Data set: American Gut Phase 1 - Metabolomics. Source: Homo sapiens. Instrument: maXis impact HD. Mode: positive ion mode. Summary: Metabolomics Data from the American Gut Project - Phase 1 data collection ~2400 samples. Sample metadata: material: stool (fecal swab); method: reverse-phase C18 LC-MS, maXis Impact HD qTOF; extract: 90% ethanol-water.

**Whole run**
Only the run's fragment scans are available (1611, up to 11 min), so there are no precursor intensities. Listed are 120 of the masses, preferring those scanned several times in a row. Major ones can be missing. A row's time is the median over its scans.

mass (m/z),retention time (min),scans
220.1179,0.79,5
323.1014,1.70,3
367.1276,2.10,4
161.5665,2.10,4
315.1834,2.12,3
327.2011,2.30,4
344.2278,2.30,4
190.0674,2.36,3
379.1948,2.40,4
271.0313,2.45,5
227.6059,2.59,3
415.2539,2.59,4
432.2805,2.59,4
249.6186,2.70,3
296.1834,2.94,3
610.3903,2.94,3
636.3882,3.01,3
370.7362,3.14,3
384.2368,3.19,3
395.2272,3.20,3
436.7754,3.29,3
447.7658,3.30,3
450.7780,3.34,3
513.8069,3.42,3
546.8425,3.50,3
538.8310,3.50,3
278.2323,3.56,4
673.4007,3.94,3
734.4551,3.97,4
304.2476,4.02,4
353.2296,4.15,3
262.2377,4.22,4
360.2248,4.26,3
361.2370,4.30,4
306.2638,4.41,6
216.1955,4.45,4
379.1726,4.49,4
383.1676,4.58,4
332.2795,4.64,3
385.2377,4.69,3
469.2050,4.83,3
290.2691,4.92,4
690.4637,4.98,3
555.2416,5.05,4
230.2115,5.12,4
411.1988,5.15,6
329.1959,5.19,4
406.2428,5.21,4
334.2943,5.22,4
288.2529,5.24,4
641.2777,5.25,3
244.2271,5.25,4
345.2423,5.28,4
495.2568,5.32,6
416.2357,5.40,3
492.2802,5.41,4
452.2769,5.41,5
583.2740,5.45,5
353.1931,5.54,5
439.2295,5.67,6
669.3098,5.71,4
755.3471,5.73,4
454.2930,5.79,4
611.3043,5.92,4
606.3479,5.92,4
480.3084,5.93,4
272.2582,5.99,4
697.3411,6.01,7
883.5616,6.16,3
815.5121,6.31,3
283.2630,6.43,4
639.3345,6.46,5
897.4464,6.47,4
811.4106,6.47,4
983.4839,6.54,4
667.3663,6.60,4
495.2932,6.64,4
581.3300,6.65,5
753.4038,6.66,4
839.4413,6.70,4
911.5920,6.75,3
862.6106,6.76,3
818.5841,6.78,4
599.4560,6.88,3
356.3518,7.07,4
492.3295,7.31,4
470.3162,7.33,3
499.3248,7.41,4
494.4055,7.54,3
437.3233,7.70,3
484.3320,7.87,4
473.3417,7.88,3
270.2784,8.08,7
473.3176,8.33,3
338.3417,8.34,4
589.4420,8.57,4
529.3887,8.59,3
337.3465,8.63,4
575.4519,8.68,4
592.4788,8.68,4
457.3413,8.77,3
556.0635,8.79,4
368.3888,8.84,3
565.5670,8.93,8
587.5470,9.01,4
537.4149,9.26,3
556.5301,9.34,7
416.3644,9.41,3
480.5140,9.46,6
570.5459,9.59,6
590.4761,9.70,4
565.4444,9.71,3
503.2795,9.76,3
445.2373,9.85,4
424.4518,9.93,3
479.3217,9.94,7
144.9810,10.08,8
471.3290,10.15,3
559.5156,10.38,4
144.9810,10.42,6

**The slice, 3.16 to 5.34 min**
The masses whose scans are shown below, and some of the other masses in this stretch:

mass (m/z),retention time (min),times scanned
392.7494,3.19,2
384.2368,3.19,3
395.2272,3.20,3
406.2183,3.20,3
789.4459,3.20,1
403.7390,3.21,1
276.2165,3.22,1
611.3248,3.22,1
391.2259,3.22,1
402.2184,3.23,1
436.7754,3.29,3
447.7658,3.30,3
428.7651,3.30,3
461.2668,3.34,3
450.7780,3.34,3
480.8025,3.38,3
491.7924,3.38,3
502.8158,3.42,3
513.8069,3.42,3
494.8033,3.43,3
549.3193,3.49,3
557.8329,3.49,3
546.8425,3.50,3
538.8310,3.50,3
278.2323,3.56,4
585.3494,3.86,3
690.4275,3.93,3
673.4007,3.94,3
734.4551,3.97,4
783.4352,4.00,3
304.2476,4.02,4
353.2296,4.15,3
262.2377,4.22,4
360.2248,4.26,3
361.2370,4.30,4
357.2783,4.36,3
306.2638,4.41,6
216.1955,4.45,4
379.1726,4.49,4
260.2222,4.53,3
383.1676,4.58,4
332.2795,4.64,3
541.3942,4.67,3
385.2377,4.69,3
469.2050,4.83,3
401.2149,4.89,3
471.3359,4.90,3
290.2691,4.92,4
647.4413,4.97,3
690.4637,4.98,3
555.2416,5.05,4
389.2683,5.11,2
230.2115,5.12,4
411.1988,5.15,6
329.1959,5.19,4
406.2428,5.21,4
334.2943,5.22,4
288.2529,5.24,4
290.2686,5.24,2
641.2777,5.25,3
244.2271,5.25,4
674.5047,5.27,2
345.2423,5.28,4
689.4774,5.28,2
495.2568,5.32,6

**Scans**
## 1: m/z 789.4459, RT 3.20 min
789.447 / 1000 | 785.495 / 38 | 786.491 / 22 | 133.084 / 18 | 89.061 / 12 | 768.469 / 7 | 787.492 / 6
The ion is C34H70NaO18+. Another ion of the same compound would help confirm this.

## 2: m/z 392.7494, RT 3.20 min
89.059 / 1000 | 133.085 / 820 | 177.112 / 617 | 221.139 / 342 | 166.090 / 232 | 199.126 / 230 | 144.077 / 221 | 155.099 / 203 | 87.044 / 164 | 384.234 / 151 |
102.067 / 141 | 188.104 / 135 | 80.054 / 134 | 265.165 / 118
Fragments with one fitting formula: 89.059 C4H9O2+, 87.044 C4H7O2+.

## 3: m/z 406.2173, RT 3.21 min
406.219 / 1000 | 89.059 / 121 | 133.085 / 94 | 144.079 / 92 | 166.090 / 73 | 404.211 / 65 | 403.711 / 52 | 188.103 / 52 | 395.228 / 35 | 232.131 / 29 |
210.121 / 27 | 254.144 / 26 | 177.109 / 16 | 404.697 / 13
Probably not a sample metabolite as such: magnesium adduct ion, MgC16H35N4O4Cl+.

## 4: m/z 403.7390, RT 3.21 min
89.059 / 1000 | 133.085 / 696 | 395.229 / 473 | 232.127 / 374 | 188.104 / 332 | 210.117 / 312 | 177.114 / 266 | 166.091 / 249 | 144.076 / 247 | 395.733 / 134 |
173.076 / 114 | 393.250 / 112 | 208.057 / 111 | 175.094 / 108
Fragments with one fitting formula: 144.076 C5H10N3O2+, 89.059 C4H9O2+.

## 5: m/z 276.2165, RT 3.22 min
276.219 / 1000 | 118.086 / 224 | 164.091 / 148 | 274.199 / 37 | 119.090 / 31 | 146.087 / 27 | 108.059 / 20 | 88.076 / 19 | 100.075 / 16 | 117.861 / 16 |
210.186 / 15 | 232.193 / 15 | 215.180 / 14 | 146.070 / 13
Tentative formulas, best first: C14H30NO4+, score 0.51. Assuming C14H30NO4+: peaks explained: 210.186 C13H24NO+, 164.091 C6H14NO4+.

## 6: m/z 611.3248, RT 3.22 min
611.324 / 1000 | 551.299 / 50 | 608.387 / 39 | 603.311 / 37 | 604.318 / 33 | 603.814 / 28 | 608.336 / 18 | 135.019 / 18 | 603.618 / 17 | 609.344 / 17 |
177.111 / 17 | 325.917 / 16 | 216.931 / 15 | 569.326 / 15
The ion is C26H52NaO14+. Another ion of the same compound would help confirm this.

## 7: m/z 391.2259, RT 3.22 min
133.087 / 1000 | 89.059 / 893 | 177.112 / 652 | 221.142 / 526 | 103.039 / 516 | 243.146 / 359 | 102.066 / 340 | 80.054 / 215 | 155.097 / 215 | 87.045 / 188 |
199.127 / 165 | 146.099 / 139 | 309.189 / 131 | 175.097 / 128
Probably not a sample metabolite as such: magnesium adduct ion, MgC14H36N2O7Na+.

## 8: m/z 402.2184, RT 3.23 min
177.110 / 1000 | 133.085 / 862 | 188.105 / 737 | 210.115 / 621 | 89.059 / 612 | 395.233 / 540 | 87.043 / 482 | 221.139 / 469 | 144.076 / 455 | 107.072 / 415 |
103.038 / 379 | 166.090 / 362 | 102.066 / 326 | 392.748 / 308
Tentatively Mafoprazine, COc1cc(NC(C)=O)ccc1OCCCN1CCN(c2ccccc2F)CC1 or a related isomer (C22H28FN3O3, [M+H]+).
Candidates for C22H28FN3O3 [M+H]+, with the chance of each:
Mafoprazine, COc1cc(NC(C)=O)ccc1OCCCN1CCN(c2ccccc2F)CC1 (34%)
not listed (66%)
Peak assignments:
m/z 166.090 C9H11FN2+•
m/z 144.076 C5H10N3O2+
m/z 107.072 C7H9N+•
m/z 102.066 C3H8N3O+
m/z 87.043 C4H7O2+

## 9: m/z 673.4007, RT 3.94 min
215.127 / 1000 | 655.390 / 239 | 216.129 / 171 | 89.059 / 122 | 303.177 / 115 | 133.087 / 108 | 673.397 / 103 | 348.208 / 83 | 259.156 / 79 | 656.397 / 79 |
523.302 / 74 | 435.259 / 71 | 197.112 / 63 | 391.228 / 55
Likely formula C31H60O15 ([M+H]+, ion C31H61O15+).
Candidates for C31H60O15 [M+H]+, with the chance of each:
O=C(O)CCCCCCCC(=O)OCCOCCOCCOCCOCCOCCOCCOCCOCCOCCOCCO (in silico) (22%)
not listed (78%)
Peak assignments:
m/z 673.397 precursor
m/z 655.390 C31H59O14+ (loss of H2O)
m/z 435.259 C21H39O9+
m/z 215.127 C11H19O4+
m/z 89.059 C4H9O2+

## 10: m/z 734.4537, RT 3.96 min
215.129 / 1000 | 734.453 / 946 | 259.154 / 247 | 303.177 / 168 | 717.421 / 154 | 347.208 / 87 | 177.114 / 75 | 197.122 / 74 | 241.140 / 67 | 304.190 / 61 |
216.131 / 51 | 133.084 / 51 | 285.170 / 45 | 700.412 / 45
The ion is C33H68NO16+.
Peak assignments:
m/z 734.453 precursor
m/z 717.421 C33H65O16+ (loss of NH3)
m/z 700.412 C32H62NO15+
m/z 304.190 C18H26NO3+
m/z 285.170 C15H25O5+
m/z 259.154 C13H23O5+
m/z 215.129 C14H17NO+•

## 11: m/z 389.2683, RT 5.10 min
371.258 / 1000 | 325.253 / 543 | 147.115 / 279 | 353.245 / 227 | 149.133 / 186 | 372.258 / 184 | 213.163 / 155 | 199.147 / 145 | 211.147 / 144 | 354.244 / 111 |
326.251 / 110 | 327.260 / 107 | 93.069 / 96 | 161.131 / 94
The ion is C24H37O4+. Likely class: Steroids and steroid derivatives.
Peak assignments:
m/z 371.258 C24H35O3+ (loss of H2O)
m/z 353.245 C24H33O2+ (loss of 2 H2O)
m/z 325.253 C23H33O+ (loss of CH2O2 + H2O)
m/z 213.163 C16H21+
m/z 211.147 C16H19+
m/z 199.147 C15H19+
m/z 161.131 C12H17+
m/z 149.133 C11H17+
m/z 93.069 C7H9+

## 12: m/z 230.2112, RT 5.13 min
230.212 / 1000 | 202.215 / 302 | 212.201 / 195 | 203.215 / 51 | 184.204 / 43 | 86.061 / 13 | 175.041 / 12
Likely formula C13H27NO2 ([M+H]+, ion C13H28NO2+).
Peak assignments:
m/z 230.212 precursor
m/z 212.201 C13H26NO+ (loss of H2O)
m/z 202.215 C12H28NO+ (loss of CO)
m/z 86.061 C4H8NO+

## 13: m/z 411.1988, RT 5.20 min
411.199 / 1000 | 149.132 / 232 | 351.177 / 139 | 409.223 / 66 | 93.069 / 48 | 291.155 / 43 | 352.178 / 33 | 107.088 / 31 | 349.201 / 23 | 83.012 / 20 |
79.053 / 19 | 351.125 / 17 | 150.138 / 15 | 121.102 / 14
Likely formula C19H32O8 ([M+Na]+, ion C19H32NaO8+). Likely class: Carboxylic acids and derivatives.
Peak assignments:
m/z 411.199 precursor
m/z 351.177 C17H28NaO6+ (loss of C2H4O2)
m/z 291.155 C15H24NaO4+
m/z 149.132 C11H17+
m/z 121.102 C9H13+
m/z 93.069 C7H9+
m/z 83.012 C4H3O2+
m/z 79.053 C6H7+

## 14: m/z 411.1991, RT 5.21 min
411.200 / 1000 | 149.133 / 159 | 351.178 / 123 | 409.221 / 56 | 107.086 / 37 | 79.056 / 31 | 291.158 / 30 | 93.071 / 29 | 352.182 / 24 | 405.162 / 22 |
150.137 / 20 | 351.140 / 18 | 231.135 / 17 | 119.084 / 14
Likely formula C19H32O8 ([M+Na]+, ion C19H32NaO8+). Likely class: Carboxylic acids and derivatives.
Peak assignments:
m/z 411.200 precursor
m/z 351.178 C17H28NaO6+ (loss of C2H4O2)
m/z 351.140 C16H24NaO7+ (loss of C3H8O)
m/z 231.135 C13H20NaO2+
m/z 149.133 C11H17+
m/z 107.086 C8H11+

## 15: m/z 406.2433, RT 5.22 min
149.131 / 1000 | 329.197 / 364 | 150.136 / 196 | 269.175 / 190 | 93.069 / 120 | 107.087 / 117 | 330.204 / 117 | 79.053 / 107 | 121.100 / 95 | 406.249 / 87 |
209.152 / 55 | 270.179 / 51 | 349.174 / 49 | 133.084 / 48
Elutes with scan 13, and the two masses fit one molecule, C19H32O8, as [M+Na]+ there and [M+NH4]+ here. The ion is then C19H36NO8+.
Peak assignments:
m/z 329.197 C17H29O6+ (loss of C2H7NO2)
m/z 269.175 C15H25O4+
m/z 209.152 C13H21O2+
m/z 149.131 C11H17+
m/z 121.100 C9H13+
m/z 93.069 C7H9+

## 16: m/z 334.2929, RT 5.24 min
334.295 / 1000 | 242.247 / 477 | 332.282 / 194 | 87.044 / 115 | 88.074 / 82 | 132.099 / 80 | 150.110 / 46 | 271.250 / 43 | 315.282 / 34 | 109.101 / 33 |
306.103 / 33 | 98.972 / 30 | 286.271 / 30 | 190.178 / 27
Likely formula C18H39NO4 ([M+H]+, ion C18H40NO4+). A better scan would help confirm this.
Candidates for C18H39NO4 [M+H]+, with the chance of each:
CCCCCCCCCCCC[N+]([O-])(CCO)CCOCCO (in silico) (10%)
3-[2,3-dihydroxypropyl(dodecyl)amino]propane-1,2-diol, CCCCCCCCCCCCN(CC(O)CO)CC(O)CO (9%)
not listed (81%)
Peak assignments:
m/z 334.295 precursor
m/z 242.247 C15H32NO+ (loss of C3H8O3)
m/z 109.101 C8H13+
m/z 87.044 C4H7O2+

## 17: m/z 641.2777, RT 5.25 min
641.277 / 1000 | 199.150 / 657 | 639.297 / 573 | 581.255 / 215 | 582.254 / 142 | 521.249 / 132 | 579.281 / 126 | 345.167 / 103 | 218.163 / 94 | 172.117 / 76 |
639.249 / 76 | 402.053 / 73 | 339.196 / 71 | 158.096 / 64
Tentative composition C29H46NaO14+. A better scan would help confirm this.

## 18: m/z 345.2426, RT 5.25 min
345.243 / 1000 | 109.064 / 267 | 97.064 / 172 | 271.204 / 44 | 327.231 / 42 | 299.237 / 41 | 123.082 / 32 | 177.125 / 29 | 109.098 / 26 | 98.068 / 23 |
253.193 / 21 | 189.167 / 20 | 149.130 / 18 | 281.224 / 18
[M+H]+ of C22H32O3; best candidate, uncertain: 3-oxo-23,24-bisnor-4-cholenoate, CC(C(=O)O)C1CCC2C3CCC4=CC(=O)CCC4(C)C3CCC12C. Likely class: Steroids and steroid derivatives.
Candidates for C22H32O3 [M+H]+, with the chance of each:
3-oxo-23,24-bisnor-4-cholenoate, CC(C(=O)O)C1CCC2C3CCC4=CC(=O)CCC4(C)C3CCC12C (54%)
CC(O)(C=O)C1CCC2C3CCC4=CC(=O)CCC4(C)C3CCC21C (6%)
Testosterone propionate, CCC(=O)OC1CCC2C3CC=C4CC(=O)CCC4(C)C3CCC12C (4%)
not listed (36%)
Peak assignments:
m/z 345.243 precursor
m/z 327.231 C22H31O2+ (loss of H2O)
m/z 299.237 C21H31O+ (loss of CH2O2)
m/z 281.224 C21H29+ (loss of CH2O2 + H2O)
m/z 271.204 C19H27O+ (loss of C3H6O2)
m/z 253.193 C19H25+ (loss of C3H8O3)
m/z 109.064 C7H9O+

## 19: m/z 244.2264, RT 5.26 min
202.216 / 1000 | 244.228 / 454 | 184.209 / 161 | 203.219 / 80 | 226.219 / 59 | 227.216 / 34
Likely formula C14H29NO2 ([M+H]+, ion C14H30NO2+). A better scan would help confirm this.
Peak assignments:
m/z 244.228 precursor
m/z 202.216 C12H28NO+ (loss of C2H2O)

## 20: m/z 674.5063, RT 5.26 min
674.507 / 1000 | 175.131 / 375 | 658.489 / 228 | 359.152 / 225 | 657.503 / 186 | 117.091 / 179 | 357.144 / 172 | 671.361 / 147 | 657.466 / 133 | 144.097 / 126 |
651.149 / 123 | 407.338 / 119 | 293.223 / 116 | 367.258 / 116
Tentative composition C33H72NO12+. A better scan would help confirm this.

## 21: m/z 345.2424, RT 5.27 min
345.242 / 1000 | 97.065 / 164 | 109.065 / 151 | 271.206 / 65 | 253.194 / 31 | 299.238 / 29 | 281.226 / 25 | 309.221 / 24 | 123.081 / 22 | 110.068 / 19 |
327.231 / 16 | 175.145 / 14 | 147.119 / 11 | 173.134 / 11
The ion is C22H33O3+. Likely class: Steroids and steroid derivatives.
Peak assignments:
m/z 345.242 precursor
m/z 327.231 C22H31O2+ (loss of H2O)
m/z 309.221 C22H29O+ (loss of 2 H2O)
m/z 281.226 C21H29+ (loss of CH2O2 + H2O)
m/z 271.206 C19H27O+ (loss of C3H6O2)
m/z 253.194 C19H25+ (loss of C3H8O3)
m/z 123.081 C8H11O+
m/z 109.065 C7H9O+
m/z 97.065 C6H9O+

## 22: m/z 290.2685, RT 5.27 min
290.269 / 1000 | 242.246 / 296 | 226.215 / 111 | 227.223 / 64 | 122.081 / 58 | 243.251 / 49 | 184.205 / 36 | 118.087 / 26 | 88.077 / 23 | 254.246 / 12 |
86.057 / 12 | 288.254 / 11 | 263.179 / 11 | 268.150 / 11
Likely formula C16H35NO3 ([M+H]+, ion C16H36NO3+).
Candidates for C16H35NO3 [M+H]+, with the chance of each:
N,N-bis(2-hydroxyethyl)dodecan-1-amine oxide, CCCCCCCCCCCC[N+]([O-])(CCO)CCO (46%)
not listed (54%)
Peak assignments:
m/z 290.269 precursor
m/z 254.246 C16H32NO+ (loss of 2 H2O)
m/z 242.246 C15H32NO+ (loss of CH4O2)
m/z 226.215 C14H28NO+
m/z 184.205 C12H26N+
m/z 122.081 C4H12NO3+
m/z 118.087 C5H12NO2+

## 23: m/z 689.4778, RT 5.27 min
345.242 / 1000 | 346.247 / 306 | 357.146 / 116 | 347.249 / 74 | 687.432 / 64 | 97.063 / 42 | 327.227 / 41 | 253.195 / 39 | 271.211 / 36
Appears at about the same time as scan 18, and the two masses fit one molecule, C22H32O3, as [M+H]+ there and [2M+H]+ here. Going by this scan only: Tentatively Testosterone propionate, CCC(=O)OC1CCC2C3CCC4=CC(=O)CCC4(C)C3CCC12C or a related isomer (C22H32O3, [2M+H]+). Another ion of the same compound would help confirm this.
Peak assignments:
m/z 357.146 C24H21O3+
m/z 345.242 C22H33O3+

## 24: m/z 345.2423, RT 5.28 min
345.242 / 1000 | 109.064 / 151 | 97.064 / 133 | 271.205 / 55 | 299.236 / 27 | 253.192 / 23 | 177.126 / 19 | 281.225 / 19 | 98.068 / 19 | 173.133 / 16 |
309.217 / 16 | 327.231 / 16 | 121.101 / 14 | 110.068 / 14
The ion is C22H33O3+. Likely class: Steroids and steroid derivatives.
Peak assignments:
m/z 345.242 precursor
m/z 327.231 C22H31O2+ (loss of H2O)
m/z 299.236 C21H31O+ (loss of CH2O2)
m/z 281.225 C21H29+ (loss of CH2O2 + H2O)
m/z 271.205 C19H27O+ (loss of C3H6O2)
m/z 177.126 C12H17O+
m/z 173.133 C13H17+
m/z 121.101 C9H13+
m/z 109.064 C7H9O+
m/z 97.064 C6H9O+

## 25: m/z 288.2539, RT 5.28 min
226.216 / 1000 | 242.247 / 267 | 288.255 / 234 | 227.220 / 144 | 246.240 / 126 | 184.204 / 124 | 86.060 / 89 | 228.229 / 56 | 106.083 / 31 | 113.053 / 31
Likely formula C16H33NO3 ([M+H]+, ion C16H34NO3+). A better scan would help confirm this.
Peak assignments:
m/z 288.255 precursor
m/z 242.247 C15H32NO+ (loss of CH2O2)
m/z 226.216 C14H28NO+ (loss of C2H6O2)
m/z 86.060 C4H8NO+

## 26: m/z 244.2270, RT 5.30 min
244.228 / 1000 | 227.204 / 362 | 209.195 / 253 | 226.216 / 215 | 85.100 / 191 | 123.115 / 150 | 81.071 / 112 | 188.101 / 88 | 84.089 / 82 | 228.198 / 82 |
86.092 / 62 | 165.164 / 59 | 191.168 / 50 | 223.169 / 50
The ion is C14H30NO2+.

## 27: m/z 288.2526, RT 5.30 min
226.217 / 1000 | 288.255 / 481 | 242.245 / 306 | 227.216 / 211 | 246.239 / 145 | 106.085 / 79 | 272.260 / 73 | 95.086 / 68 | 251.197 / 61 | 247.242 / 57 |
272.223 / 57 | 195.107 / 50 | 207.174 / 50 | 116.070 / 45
Likely formula C16H33NO3 ([M+H]+, ion C16H34NO3+). A better scan would help confirm this.
Peak assignments:
m/z 288.255 precursor
m/z 226.217 C14H28NO+ (loss of C2H6O2)
m/z 207.174 C14H23O+
m/z 116.070 C5H10NO2+
m/z 95.086 C7H11+

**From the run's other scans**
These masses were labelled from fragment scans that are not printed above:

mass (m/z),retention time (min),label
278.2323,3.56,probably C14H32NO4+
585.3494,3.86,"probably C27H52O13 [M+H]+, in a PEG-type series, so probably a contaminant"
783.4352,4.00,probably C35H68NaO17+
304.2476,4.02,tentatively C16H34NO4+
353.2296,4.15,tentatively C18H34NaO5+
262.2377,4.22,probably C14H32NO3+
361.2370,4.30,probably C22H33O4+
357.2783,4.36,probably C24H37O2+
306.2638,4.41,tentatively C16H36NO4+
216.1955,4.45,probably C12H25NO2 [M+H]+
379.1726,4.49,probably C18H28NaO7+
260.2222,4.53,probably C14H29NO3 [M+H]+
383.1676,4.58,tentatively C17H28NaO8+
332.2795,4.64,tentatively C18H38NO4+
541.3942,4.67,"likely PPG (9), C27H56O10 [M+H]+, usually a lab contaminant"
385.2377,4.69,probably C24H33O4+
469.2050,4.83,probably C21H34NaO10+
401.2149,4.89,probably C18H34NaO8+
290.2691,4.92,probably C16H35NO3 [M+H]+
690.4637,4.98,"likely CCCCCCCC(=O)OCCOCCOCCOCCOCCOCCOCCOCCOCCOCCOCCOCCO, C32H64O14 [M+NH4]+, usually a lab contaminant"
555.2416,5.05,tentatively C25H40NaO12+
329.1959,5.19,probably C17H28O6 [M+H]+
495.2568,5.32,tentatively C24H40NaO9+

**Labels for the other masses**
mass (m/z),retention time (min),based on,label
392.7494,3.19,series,"probably a PEG-type polymer or detergent, one of a series 44.026 Da apart in neutral mass"
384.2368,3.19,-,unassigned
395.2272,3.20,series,"probably a PEG-type polymer or detergent, one of a series 44.026 Da apart in neutral mass"
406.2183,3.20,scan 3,probably a magnesium adduct ion
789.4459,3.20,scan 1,probably C34H70NaO18+
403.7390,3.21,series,"probably a PEG-type polymer or detergent, one of a series 44.026 Da apart in neutral mass"
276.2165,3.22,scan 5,unassigned
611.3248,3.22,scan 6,"probably C26H52NaO14+, in a PEG-type series, so probably a contaminant"
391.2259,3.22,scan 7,probably a magnesium adduct ion
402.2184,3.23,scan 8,"tentatively Mafoprazine or an isomer, C22H28FN3O3 [M+H]+"
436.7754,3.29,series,"probably a PEG-type polymer or detergent, one of a series 44.026 Da apart in neutral mass"
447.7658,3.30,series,"probably a PEG-type polymer or detergent, one of a series 44.026 Da apart in neutral mass"
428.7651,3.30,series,"probably a PEG-type polymer or detergent, one of a series 44.026 Da apart in neutral mass"
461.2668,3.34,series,"probably a PEG-type polymer or detergent, one of a series 44.026 Da apart in neutral mass"
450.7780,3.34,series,"probably a PEG-type polymer or detergent, one of a series 44.026 Da apart in neutral mass"
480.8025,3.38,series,"probably a PEG-type polymer or detergent, one of a series 44.026 Da apart in neutral mass"
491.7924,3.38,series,"probably a PEG-type polymer or detergent, one of a series 44.026 Da apart in neutral mass"
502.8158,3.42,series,"probably a PEG-type polymer or detergent, one of a series 44.026 Da apart in neutral mass"
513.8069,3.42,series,"probably a PEG-type polymer or detergent, one of a series 44.026 Da apart in neutral mass"
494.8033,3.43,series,"probably a PEG-type polymer or detergent, one of a series 44.026 Da apart in neutral mass"
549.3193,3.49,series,"probably a PEG-type polymer or detergent, one of a series 44.026 Da apart in neutral mass"
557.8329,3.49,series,"probably a PEG-type polymer or detergent, one of a series 44.026 Da apart in neutral mass"
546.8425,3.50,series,"probably a PEG-type polymer or detergent, one of a series 44.026 Da apart in neutral mass"
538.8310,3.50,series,"probably a PEG-type polymer or detergent, one of a series 44.026 Da apart in neutral mass"
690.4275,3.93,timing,"probably [M+NH4]+ of the molecule that gives 673.4007 (C31H60O15), in a PEG-type series, so probably a contaminant"
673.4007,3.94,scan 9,"probably C31H60O15 [M+H]+, in a PEG-type series, so probably a contaminant"
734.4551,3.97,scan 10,"C33H68NO16+, in a PEG-type series, so probably a contaminant"
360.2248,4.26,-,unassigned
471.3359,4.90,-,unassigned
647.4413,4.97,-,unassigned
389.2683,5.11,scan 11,C24H37O4+
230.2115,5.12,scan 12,probably C13H27NO2 [M+H]+
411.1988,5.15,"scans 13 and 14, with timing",probably [M+Na]+ of the molecule that gives 406.2428 (C19H32O8)
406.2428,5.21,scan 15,probably C19H32O8 [M+NH4]+
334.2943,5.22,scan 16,probably C18H39NO4 [M+H]+
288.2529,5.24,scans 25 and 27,probably C16H33NO3 [M+H]+
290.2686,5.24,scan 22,probably C16H35NO3 [M+H]+
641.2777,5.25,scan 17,tentatively C29H46NaO14+
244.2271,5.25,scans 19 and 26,probably C14H29NO2 [M+H]+
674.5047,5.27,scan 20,tentatively C33H72NO12+
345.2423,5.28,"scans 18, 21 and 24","tentatively 3-oxo-23,24-bisnor-4-cholenoate, C22H32O3 [M+H]+"
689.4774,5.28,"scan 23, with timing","tentatively Testosterone propionate or an isomer, C22H32O3 [2M+H]+, though it may just be [2M+H]+ of the molecule that gives 345.2423 (tentatively 3-oxo-23,24-bisnor-4-cholenoate)"

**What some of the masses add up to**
- At 3.94 min, 2 masses probably come from one molecule, C31H60O15, in a PEG-type series, so probably a contaminant: 673.4007 [M+H]+ and 690.4275 [M+NH4]+.
- At 5.21 min, 2 masses probably come from one molecule, C19H32O8: 406.2428 [M+NH4]+ and 411.1988 [M+Na]+.